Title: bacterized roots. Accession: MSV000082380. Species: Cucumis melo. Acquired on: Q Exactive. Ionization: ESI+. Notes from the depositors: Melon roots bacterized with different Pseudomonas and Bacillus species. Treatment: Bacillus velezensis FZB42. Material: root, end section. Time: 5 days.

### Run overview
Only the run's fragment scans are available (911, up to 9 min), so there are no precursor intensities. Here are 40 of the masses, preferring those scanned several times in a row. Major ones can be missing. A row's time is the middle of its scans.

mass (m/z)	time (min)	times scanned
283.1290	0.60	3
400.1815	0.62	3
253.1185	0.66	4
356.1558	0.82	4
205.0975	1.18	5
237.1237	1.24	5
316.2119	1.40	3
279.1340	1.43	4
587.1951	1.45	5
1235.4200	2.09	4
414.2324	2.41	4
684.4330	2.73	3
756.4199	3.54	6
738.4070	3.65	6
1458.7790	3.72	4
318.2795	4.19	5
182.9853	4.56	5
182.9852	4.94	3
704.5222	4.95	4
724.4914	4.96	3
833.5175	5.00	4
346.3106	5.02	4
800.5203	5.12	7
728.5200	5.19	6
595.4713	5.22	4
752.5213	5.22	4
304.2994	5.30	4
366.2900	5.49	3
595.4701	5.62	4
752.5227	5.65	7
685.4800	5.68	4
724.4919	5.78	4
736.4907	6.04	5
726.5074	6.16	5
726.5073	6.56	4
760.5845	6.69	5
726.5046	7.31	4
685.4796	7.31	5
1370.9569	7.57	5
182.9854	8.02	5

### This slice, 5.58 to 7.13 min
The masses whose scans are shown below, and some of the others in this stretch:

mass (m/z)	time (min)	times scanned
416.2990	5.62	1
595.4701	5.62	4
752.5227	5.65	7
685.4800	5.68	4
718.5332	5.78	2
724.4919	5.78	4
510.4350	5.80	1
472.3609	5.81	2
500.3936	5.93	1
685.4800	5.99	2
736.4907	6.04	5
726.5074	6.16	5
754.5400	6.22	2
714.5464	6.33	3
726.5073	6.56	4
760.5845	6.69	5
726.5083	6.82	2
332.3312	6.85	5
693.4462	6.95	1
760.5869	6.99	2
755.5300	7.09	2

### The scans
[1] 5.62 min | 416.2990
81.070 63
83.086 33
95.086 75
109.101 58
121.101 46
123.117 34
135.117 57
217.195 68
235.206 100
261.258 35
Fragments with one fitting formula: 135.117 C10H15+, 123.117 C9H15+, 121.101 C9H13+, 109.101 C8H13+, 95.086 C7H11+, 83.086 C6H11+, 81.070 C6H9+.

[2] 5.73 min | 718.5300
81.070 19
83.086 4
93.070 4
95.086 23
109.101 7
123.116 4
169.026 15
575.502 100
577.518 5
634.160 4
C39H75NO8P+; most likely C39H71O8P as [M+NH4]+. No structure assigned. What was isolated is the M+2 isotope of that ion.

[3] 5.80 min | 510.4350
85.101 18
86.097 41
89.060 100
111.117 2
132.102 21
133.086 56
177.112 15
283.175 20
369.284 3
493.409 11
Tentative composition C27H60NO7+.
Peak assignments:
85.101 C6H13+
283.175 C12H27O7+
493.409 C27H57O7+ loss of NH3

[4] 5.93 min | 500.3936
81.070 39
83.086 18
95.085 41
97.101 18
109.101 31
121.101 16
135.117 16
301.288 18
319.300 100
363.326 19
C28H54NO6+; most likely C28H50O6 as [M+NH4]+. No structure assigned.
Peak assignments:
81.070 C6H9+
83.086 C6H11+
95.085 C7H11+
97.101 C7H13+
109.101 C8H13+
121.101 C9H13+
135.117 C10H15+
319.300 C22H39O+
363.326 C24H43O2+

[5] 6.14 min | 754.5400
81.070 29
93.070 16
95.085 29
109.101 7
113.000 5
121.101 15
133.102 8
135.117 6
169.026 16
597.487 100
Probably PA 39:5, C42H73O8P, as [M+NH4]+.
Peak assignments:
81.070 C6H9+
93.070 C7H9+
95.085 C7H11+
109.101 C8H13+
113.000 CH6O4P+
121.101 C9H13+
133.102 C10H13+
135.117 C10H15+
169.026 C4H10O5P+

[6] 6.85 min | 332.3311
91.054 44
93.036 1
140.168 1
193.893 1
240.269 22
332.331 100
Tentatively Benzyl-dimethyl-tetradecylammonium, CCCCCCCCCCCCCC[N+](C)(C)Cc1ccccc1 or a related isomer (C23H42N, [M]+). Likely class: Benzene and substituted derivatives.
Peak assignments:
91.054 C7H7+
240.269 C16H34N+ loss of C7H8
332.331 C23H42N+ (precursor)

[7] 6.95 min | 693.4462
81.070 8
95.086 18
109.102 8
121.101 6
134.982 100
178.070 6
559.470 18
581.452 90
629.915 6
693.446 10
Tentatively CCC=CCC=CCC=CCCCCCCCCCC(=O)OC(COC(=O)CCCCCCCCCCCC)COP(=O)(O)OC or a related isomer (C37H67O8P, [M+Na]+). Likely class: Glycerophospholipids.
Peak assignments:
81.070 C6H9+
95.086 C7H11+
109.102 C8H13+
121.101 C9H13+
134.982 CH5NaO4P+
559.470 C34H64NaO4+
693.446 C37H67NaO8P+ (precursor)

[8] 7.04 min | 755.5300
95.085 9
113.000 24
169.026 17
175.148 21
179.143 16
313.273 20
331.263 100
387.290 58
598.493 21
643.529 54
Fragments with one fitting formula: 95.085 C7H11+.

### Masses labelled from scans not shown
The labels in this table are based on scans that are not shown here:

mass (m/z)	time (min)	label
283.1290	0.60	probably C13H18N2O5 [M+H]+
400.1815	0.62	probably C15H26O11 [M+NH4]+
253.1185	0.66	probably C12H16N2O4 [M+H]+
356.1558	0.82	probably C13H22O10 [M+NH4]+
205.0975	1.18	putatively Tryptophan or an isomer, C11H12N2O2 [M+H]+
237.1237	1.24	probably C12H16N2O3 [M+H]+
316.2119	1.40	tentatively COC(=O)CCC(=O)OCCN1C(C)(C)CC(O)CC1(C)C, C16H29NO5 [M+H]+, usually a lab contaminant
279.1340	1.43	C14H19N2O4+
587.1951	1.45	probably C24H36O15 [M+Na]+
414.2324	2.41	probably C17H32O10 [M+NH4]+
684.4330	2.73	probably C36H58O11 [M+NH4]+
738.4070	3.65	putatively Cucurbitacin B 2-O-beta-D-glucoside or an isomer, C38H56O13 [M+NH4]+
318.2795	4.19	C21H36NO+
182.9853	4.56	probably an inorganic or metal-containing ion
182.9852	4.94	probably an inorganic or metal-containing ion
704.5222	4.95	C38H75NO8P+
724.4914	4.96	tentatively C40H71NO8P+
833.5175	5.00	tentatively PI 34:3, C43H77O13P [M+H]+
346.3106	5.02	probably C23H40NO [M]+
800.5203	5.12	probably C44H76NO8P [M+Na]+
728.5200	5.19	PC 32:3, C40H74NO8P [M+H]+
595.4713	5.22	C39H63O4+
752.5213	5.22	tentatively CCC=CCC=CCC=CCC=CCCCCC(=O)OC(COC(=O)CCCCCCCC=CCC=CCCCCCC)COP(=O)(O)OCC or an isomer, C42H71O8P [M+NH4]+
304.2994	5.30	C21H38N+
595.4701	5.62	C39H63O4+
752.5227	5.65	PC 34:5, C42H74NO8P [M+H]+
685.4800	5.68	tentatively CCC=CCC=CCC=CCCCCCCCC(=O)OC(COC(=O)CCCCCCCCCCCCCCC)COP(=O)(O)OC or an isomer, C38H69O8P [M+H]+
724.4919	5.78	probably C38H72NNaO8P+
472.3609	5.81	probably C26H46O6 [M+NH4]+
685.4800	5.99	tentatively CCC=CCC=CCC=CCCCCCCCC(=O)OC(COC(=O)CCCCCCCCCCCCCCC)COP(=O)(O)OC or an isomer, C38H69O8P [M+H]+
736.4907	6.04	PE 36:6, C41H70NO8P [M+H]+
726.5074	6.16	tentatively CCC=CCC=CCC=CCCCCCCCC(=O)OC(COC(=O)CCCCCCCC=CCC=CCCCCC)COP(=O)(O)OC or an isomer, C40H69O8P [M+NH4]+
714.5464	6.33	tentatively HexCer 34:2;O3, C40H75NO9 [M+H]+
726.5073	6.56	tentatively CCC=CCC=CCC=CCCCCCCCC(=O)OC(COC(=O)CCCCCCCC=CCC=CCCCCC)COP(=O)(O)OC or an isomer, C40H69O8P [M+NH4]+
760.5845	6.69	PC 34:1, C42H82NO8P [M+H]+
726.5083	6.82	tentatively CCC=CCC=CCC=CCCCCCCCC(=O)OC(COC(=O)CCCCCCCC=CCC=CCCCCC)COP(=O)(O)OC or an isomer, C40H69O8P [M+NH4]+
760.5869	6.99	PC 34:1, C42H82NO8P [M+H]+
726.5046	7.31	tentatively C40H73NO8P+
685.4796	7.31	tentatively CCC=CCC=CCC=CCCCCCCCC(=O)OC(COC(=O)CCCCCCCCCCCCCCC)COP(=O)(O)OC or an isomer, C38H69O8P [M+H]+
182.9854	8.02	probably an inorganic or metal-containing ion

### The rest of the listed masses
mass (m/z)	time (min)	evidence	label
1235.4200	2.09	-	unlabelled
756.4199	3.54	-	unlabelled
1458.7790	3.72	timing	probably [2M+NH4]+ of the molecule that gives 738.4070 (putatively Cucurbitacin B 2-O-beta-D-glucoside or an isomer)
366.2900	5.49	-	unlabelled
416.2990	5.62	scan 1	unlabelled
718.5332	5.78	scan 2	perhaps an isotope peak of C39H75NO8P+
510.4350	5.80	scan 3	tentatively C27H60NO7+
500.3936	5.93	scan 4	probably C28H50O6 [M+NH4]+
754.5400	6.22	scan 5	likely PA 39:5, C42H73O8P [M+NH4]+
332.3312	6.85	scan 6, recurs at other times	tentatively Benzyl-dimethyl-tetradecylammonium or an isomer, C23H42N [M]+, usually a lab contaminant (perhaps background, or a peak's tail)
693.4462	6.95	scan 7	tentatively CCC=CCC=CCC=CCCCCCCCCCC(=O)OC(COC(=O)CCCCCCCCCCCC)COP(=O)(O)OC or an isomer, C37H67O8P [M+Na]+
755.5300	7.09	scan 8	unlabelled
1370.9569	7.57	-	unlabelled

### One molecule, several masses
- At 3.65 min, 2 masses probably come from one molecule, putatively Cucurbitacin B 2-O-beta-D-glucoside or an isomer (C38H56O13): 738.4070 [M+NH4]+ and 1458.7790 [2M+NH4]+.